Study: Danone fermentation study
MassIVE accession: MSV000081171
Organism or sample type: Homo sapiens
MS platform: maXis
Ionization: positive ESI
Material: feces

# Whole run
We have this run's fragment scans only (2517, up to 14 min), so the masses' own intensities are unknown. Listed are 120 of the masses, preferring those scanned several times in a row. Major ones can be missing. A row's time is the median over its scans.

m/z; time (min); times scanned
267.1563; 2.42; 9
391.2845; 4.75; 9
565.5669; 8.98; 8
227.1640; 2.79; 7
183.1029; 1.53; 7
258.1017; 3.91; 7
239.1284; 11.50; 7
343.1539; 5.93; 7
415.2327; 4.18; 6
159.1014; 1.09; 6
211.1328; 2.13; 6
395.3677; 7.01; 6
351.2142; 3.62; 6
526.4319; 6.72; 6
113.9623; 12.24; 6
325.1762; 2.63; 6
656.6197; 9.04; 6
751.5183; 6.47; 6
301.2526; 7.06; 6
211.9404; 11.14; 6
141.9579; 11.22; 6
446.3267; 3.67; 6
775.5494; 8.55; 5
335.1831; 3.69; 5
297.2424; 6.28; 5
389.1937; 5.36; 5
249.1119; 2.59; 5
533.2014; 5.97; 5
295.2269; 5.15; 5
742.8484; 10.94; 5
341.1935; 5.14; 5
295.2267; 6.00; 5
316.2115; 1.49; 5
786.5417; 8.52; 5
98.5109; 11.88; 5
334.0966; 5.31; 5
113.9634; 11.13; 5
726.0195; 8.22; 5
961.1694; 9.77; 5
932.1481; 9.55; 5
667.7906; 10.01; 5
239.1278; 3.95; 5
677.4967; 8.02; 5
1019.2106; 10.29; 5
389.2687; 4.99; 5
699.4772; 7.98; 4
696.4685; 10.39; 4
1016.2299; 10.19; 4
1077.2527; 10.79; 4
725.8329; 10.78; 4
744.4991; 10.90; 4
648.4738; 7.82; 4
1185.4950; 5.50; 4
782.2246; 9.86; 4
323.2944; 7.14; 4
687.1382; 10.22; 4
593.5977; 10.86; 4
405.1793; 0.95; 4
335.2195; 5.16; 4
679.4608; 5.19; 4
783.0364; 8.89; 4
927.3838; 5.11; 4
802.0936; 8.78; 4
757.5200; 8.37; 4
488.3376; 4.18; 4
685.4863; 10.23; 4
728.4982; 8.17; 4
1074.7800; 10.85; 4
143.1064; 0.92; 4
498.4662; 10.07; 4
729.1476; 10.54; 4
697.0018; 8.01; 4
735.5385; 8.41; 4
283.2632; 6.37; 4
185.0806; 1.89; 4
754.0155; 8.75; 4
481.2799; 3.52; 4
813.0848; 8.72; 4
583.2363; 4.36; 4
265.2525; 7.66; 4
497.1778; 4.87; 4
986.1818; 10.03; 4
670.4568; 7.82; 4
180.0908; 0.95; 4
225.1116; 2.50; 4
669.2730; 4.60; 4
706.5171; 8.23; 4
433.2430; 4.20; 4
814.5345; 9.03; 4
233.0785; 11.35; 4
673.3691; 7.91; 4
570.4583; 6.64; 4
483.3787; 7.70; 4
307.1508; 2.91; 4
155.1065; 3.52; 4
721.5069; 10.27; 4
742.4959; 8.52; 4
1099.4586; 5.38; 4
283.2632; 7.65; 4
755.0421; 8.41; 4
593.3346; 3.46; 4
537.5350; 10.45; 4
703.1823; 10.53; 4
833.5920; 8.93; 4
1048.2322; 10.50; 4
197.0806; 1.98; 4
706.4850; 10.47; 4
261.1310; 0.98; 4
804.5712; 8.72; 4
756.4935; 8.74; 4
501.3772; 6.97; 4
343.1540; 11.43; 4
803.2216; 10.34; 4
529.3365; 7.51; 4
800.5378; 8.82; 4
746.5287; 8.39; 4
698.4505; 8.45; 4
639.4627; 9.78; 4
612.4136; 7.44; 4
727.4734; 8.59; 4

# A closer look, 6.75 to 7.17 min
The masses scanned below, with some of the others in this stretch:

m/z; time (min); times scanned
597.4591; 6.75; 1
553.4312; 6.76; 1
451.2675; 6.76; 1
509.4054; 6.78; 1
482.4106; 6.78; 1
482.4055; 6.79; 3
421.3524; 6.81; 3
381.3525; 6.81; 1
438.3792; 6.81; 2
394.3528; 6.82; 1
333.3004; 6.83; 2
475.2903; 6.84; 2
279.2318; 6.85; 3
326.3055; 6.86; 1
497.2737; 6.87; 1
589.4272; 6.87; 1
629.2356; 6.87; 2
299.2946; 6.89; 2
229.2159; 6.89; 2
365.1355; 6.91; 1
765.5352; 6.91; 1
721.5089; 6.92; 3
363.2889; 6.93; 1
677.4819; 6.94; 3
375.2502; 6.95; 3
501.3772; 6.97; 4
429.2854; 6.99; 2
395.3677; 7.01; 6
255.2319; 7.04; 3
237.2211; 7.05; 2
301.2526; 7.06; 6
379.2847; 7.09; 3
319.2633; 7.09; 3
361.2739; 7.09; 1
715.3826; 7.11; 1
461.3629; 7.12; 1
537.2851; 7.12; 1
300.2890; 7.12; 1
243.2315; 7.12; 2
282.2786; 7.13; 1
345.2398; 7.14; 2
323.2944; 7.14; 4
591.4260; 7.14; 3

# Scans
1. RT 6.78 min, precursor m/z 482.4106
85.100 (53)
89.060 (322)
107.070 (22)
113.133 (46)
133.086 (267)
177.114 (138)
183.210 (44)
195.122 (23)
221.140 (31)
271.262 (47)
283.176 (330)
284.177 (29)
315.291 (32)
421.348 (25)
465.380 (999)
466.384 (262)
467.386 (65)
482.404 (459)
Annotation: Low-mass fragments fit 133.086 C6H13O3+, 89.060 C4H9O2+. Often a marker: 133.086 (polyethylene glycol unit), 89.060 (polyethylene glycol unit); isomers are possible.

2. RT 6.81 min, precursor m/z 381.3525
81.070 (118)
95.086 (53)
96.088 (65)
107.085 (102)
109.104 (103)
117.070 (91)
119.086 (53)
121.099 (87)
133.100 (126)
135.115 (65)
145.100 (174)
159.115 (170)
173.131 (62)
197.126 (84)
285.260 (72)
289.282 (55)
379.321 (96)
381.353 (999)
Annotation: The ion is C28H45+. This scan alone may not settle the call.

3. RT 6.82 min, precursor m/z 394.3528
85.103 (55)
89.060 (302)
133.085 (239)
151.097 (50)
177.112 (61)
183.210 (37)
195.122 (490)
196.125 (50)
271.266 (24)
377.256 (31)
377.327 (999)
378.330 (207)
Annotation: Likely formula C21H44O5 ([M+NH4]+, ion C21H48NO5+).

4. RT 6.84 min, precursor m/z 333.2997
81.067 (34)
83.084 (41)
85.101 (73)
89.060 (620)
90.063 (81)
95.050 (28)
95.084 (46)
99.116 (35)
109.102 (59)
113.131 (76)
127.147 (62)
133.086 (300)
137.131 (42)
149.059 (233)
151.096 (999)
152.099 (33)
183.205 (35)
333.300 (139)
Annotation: Tentatively 2-[2-(2-tridecoxyethoxy)ethoxy]ethanol, CCCCCCCCCCCCCOCCOCCOCCO or a related isomer (C19H40O4, [M+H]+). Class: Organooxygen compounds.
Fragment ions:
m/z 333.300 C19H41O4+ precursor
m/z 151.096 C6H15O4+
m/z 95.084 C7H11+
m/z 85.101 C6H13+
m/z 83.084 C6H11+
Possible structures for C19H40O4 [M+H]+ (probability):
2-[2-(2-tridecoxyethoxy)ethoxy]ethanol, CCCCCCCCCCCCCOCCOCCOCCO: 0.41
something else: 0.59

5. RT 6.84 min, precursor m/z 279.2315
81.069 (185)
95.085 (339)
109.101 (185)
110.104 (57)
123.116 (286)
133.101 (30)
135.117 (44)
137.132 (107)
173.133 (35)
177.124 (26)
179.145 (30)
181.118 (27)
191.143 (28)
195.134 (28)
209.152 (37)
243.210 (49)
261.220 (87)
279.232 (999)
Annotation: The ion is C18H31O2+. Class: Fatty Acyls.
Fragment ions:
m/z 279.232 C18H31O2+ precursor
m/z 243.210 C18H27+
m/z 191.143 C13H19O+
m/z 137.132 C10H17+
m/z 135.117 C10H15+
m/z 133.101 C10H13+
m/z 123.116 C9H15+
m/z 109.101 C8H13+
m/z 95.085 C7H11+
m/z 81.069 C6H9+

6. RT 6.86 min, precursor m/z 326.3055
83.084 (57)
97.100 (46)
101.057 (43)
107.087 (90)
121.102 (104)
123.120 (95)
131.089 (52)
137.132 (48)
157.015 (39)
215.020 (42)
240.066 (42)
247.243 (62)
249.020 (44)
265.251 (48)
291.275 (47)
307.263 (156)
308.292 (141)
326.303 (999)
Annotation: The ion is C20H40NO2+.

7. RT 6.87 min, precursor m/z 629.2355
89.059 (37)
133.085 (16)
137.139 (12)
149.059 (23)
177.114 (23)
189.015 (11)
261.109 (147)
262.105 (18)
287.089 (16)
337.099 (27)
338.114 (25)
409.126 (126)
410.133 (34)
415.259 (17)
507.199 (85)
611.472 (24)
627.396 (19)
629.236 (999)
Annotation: Best ion formula, uncertain: C34H38NaO10+.
Fragment ions:
m/z 629.236 C34H38NaO10+ precursor
m/z 410.133 C21H23NaO7+•
m/z 409.126 C21H22NaO7+
m/z 338.114 C20H18O5+•
m/z 287.089 C14H16NaO5+
m/z 261.109 C13H18NaO4+
m/z 189.015 C8H6NaO4+
m/z 149.059 C9H9O2+

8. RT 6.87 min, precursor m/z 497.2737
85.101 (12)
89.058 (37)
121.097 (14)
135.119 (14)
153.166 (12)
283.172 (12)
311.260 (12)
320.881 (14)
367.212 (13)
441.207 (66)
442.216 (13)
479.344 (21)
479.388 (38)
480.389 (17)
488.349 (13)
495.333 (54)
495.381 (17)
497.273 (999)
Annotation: Best ion formula, uncertain: C24H42NaO9+. This ion alone may not settle the call.

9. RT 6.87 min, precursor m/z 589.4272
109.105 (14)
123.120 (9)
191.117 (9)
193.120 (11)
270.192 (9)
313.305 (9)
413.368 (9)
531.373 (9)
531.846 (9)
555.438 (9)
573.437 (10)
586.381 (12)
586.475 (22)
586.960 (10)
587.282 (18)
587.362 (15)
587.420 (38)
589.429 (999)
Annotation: Neutral losses: H2S to 555.438.

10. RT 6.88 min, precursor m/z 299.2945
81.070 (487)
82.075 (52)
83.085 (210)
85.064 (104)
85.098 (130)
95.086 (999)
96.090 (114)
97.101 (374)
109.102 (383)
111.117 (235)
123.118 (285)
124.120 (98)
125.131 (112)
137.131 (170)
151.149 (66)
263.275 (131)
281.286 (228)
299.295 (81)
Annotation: The ion is C19H39O2+. This scan alone may not settle the call.
Fragment ions:
m/z 299.295 C19H39O2+ precursor
m/z 125.131 C9H17+
m/z 123.118 C9H15+
m/z 111.117 C8H15+
m/z 109.102 C8H13+
m/z 97.101 C7H13+
m/z 95.086 C7H11+
m/z 85.064 C5H9O+
m/z 83.085 C6H11+
m/z 81.070 C6H9+

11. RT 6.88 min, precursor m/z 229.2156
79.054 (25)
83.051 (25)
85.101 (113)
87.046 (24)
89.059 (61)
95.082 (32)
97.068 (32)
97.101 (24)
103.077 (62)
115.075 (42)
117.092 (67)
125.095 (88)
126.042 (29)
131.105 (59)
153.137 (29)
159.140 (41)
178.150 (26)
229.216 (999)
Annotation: Best ion formula, uncertain: C14H29O2+.

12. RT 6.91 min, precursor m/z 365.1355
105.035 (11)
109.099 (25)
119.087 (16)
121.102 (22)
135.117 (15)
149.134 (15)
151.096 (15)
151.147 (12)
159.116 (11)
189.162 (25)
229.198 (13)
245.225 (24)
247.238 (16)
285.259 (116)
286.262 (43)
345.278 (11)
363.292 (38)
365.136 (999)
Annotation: Best ion formula, uncertain: C20H22NaO5+.

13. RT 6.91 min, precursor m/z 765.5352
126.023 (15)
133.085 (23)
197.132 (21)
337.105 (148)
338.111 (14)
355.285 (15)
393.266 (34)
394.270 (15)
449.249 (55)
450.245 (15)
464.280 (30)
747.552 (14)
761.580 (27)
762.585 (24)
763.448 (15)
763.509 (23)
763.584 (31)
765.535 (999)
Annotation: Best ion formula, uncertain: C38H78NaO13+. This ion alone may not settle the call.

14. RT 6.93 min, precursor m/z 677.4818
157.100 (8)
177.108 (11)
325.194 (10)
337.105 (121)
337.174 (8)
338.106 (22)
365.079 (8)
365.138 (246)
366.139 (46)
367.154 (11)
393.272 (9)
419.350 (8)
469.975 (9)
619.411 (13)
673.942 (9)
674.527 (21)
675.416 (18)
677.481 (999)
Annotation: Best ion formula, uncertain: C34H70NaO11+. This ion alone may not settle the call.

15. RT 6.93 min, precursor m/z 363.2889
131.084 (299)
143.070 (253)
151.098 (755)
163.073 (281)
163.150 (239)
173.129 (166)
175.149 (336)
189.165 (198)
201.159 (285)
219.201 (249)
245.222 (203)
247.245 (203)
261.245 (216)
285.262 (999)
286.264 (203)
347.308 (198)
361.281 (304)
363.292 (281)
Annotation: Best ion formula, uncertain: C23H39O3+. This scan alone may not settle the call. Much of the strong signal is not assigned to this ion.

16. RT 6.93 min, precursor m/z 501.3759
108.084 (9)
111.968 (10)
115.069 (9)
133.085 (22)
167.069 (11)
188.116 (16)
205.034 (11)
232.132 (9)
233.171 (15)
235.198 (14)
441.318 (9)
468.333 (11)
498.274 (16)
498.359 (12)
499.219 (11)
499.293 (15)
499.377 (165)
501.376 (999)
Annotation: Best ion formula, uncertain: C26H54NaO7+. This ion alone may not settle the call.

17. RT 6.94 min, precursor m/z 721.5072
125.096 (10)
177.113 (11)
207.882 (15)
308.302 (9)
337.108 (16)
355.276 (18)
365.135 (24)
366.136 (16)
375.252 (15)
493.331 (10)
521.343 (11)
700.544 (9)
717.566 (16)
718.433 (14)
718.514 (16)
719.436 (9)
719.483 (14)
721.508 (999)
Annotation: Best ion formula, uncertain: C36H74NaO12+. This ion alone may not settle the call.

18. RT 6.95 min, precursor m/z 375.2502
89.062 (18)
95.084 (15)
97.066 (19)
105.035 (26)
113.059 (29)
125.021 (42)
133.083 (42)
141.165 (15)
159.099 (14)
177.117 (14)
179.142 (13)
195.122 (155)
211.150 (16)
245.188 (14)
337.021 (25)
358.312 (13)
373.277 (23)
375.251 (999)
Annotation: Best ion formula, uncertain: C21H36NaO4+. This ion alone may not settle the call.

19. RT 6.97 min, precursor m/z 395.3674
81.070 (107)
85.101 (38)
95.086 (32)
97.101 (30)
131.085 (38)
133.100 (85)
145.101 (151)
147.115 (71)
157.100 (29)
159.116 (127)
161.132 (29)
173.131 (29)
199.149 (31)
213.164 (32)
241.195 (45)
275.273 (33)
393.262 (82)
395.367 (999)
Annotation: Best ion formula, uncertain: C29H47+. Class: Steroids and steroid derivatives.
Fragment ions:
m/z 395.367 C29H47+ precursor
m/z 275.273 C20H35+
m/z 241.195 C18H25+
m/z 213.164 C16H21+
m/z 199.149 C15H19+
m/z 161.132 C12H17+
m/z 159.116 C12H15+
m/z 145.101 C11H13+
m/z 133.100 C10H13+
m/z 131.085 C10H11+
m/z 97.101 C7H13+
m/z 95.086 C7H11+
m/z 85.101 C6H13+
m/z 81.070 C6H9+
Possible structures (probability):
Ikshusterol, CCC(CCC(C)C1CCC2C3C(O)C=C4CC(O)CCC4(C)C3CCC12C)C(C)C as [M+H-2H2O]+: 0.19
Stigmast-4-ene-3,6-diol, CCC(CCC(C)C1CCC2C3CC(O)C4=CC(O)CCC4(C)C3CCC12C)C(C)C as [M+H-2H2O]+: 0.04
CCC(CCC(C)C1CCC2C3C=CC4=CC=CCC4(C)C3CCC12C)C(C)C as [M+H]+: 0.04
something else: 0.73

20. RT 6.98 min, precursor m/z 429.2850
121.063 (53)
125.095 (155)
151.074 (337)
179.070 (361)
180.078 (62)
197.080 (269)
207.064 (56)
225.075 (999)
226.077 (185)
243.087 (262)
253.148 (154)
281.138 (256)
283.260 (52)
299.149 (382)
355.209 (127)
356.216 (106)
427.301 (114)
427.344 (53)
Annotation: Likely formula C23H40O7 ([M+H]+, ion C23H41O7+). This scan alone may not settle the call.
Fragment ions:
m/z 299.149 C15H23O6+
m/z 225.075 C11H13O5+
m/z 197.080 C10H13O4+
m/z 179.070 C10H11O3+
m/z 151.074 C9H11O2+
m/z 125.095 C8H13O+

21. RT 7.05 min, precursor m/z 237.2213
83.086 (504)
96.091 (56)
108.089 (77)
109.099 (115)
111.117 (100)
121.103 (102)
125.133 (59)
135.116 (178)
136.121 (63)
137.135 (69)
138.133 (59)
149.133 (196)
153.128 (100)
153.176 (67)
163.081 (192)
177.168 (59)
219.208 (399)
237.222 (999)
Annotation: Likely formula C16H28O ([M+H]+, ion C16H29O+).

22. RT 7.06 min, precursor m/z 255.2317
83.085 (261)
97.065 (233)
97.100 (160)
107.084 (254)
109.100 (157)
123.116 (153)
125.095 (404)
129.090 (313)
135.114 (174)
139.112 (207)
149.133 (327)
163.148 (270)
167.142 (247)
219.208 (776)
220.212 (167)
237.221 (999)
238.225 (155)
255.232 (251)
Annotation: The ion is C16H31O2+.

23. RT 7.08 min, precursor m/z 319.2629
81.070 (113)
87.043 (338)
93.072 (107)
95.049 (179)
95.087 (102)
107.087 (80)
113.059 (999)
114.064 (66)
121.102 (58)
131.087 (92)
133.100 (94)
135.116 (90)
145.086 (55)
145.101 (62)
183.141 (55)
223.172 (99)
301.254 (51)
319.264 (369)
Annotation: The ion is C21H35O2+. This scan alone may not settle the call.
Fragment ions:
m/z 319.264 C21H35O2+ precursor
m/z 145.101 C11H13+
m/z 135.116 C10H15+
m/z 121.102 C9H13+
m/z 113.059 C6H9O2+
m/z 95.049 C6H7O+
m/z 87.043 C4H7O2+
m/z 81.070 C6H9+
Possible structures for C21H34O2 [M+H]+ (probability):
3alpha-hydroxy-5alpha-pregnan-20-one, CC(=O)C1CCC2C3CCC4CC(O)CCC4(C)C3CCC12C: 0.29
5alpha-pregnan-20beta-ol-3-one, CC(O)C1CCC2C3CCC4CC(=O)CCC4(C)C3CCC12C: 0.08
CC1CC(=O)CC2CCC3C(CCC4(C)C3CCC4(C)O)C12C: 0.07
something else: 0.56

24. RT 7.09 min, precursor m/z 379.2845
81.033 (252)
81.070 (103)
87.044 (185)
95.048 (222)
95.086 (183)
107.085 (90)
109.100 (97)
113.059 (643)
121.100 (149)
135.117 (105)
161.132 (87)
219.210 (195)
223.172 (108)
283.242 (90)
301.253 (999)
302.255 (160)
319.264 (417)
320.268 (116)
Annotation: The ion is C23H39O4+.
Fragment ions:
m/z 283.242 C21H31+
m/z 219.210 C16H27+
m/z 161.132 C12H17+
m/z 135.117 C10H15+
m/z 121.100 C9H13+
m/z 113.059 C6H9O2+
m/z 109.100 C8H13+
m/z 107.085 C8H11+
m/z 95.086 C7H11+
m/z 95.048 C6H7O+
m/z 87.044 C4H7O2+
m/z 81.070 C6H9+
m/z 81.033 C5H5O+

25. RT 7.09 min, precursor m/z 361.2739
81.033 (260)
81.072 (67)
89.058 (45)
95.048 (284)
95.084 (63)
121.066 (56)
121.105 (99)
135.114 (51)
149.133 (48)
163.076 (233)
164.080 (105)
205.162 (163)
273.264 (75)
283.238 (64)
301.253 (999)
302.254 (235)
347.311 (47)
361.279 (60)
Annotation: The ion is C23H37O3+. This scan alone may not settle the call.

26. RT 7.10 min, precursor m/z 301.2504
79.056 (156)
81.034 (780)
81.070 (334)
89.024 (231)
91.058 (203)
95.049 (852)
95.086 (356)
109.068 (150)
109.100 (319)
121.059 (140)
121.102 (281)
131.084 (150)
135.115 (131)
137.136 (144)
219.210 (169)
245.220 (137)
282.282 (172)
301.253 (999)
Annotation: Low-mass fragments fit 95.049 C6H7O+, 81.070 C6H9+, 81.034 C5H5O+.

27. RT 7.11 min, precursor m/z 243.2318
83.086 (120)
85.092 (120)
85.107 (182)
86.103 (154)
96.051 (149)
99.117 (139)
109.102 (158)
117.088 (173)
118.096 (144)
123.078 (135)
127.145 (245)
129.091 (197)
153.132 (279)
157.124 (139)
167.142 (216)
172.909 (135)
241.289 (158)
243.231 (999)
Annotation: Likely formula C15H30O2 ([M+H]+, ion C15H31O2+).

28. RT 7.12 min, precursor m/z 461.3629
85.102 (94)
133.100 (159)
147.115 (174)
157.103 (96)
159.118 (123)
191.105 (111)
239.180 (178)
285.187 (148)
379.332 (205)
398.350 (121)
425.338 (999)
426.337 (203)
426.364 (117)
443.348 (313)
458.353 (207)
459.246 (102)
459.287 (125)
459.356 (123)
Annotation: Best ion formula, uncertain: C29H49O4+.

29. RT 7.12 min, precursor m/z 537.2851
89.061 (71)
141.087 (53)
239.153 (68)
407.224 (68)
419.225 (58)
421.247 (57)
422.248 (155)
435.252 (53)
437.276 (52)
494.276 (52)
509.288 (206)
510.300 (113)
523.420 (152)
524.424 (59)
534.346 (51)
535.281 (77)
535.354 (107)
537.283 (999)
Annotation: Best ion formula, uncertain: C33H37N4O3+. This scan alone may not settle the call.

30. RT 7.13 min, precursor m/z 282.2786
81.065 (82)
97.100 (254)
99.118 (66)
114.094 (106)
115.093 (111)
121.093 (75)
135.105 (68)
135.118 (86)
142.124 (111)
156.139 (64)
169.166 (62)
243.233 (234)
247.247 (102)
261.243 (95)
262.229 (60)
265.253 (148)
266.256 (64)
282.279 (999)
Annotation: Best ion formula, uncertain: C18H36NO+.

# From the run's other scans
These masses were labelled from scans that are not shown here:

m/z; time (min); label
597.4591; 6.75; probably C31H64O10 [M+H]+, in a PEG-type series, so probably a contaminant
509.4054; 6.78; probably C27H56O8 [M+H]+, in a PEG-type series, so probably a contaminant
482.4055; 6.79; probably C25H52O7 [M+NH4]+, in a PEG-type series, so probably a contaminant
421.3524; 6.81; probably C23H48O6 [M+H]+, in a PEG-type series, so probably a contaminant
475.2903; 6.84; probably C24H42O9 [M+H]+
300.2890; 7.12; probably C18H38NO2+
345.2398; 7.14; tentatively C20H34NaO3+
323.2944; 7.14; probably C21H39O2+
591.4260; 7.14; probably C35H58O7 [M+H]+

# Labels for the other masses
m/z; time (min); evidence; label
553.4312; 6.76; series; likely an ethoxylated polymer, one of a series with steps of C2H4O
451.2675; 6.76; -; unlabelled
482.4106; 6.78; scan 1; unlabelled
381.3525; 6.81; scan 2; probably C28H45+
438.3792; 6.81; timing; probably [M+NH4]+ of the molecule that gives 421.3524 (C23H48O6), in a PEG-type series, so probably a contaminant
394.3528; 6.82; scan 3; probably C21H44O5 [M+NH4]+, in a PEG-type series, so probably a contaminant
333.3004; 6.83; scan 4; tentatively 2-[2-(2-tridecoxyethoxy)ethoxy]ethanol or an isomer, C19H40O4 [M+H]+, usually a lab contaminant
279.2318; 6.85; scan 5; C18H31O2+
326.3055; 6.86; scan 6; probably C20H40NO2+
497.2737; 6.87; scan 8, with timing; probably [M+Na]+ of the molecule that gives 475.2903 (C24H42O9)
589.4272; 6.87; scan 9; unlabelled
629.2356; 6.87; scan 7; tentatively C34H38NaO10+
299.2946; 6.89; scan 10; probably C19H39O2+
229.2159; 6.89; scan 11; tentatively C14H29O2+
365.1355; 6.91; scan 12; tentatively C20H22NaO5+
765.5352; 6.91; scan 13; tentatively C38H78NaO13+
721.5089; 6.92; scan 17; tentatively C36H74NaO12+
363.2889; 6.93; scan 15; tentatively C23H39O3+ (the spectrum may be mixed)
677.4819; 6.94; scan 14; tentatively C34H70NaO11+
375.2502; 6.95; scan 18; tentatively C21H36NaO4+
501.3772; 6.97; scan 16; tentatively C26H54NaO7+
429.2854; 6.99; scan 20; probably C23H40O7 [M+H]+
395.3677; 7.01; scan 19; tentatively C29H47+
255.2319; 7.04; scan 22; probably C16H31O2+
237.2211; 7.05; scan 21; probably C16H28O [M+H]+
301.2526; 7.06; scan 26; unlabelled
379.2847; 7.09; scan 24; C23H39O4+
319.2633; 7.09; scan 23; probably C21H35O2+
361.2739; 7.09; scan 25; probably C23H37O3+
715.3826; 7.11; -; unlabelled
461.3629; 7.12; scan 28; tentatively C29H49O4+
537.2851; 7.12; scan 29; tentatively C33H37N4O3+
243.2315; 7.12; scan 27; probably C15H30O2 [M+H]+
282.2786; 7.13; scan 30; tentatively C18H36NO+

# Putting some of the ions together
- At 6.81 min, 2 masses probably come from one molecule, C23H48O6, in a PEG-type series, so probably a contaminant: 421.3524 [M+H]+ and 438.3792 [M+NH4]+.
- At 6.84 min, 2 masses probably come from one molecule, C24H42O9: 475.2903 [M+H]+ and 497.2737 [M+Na]+.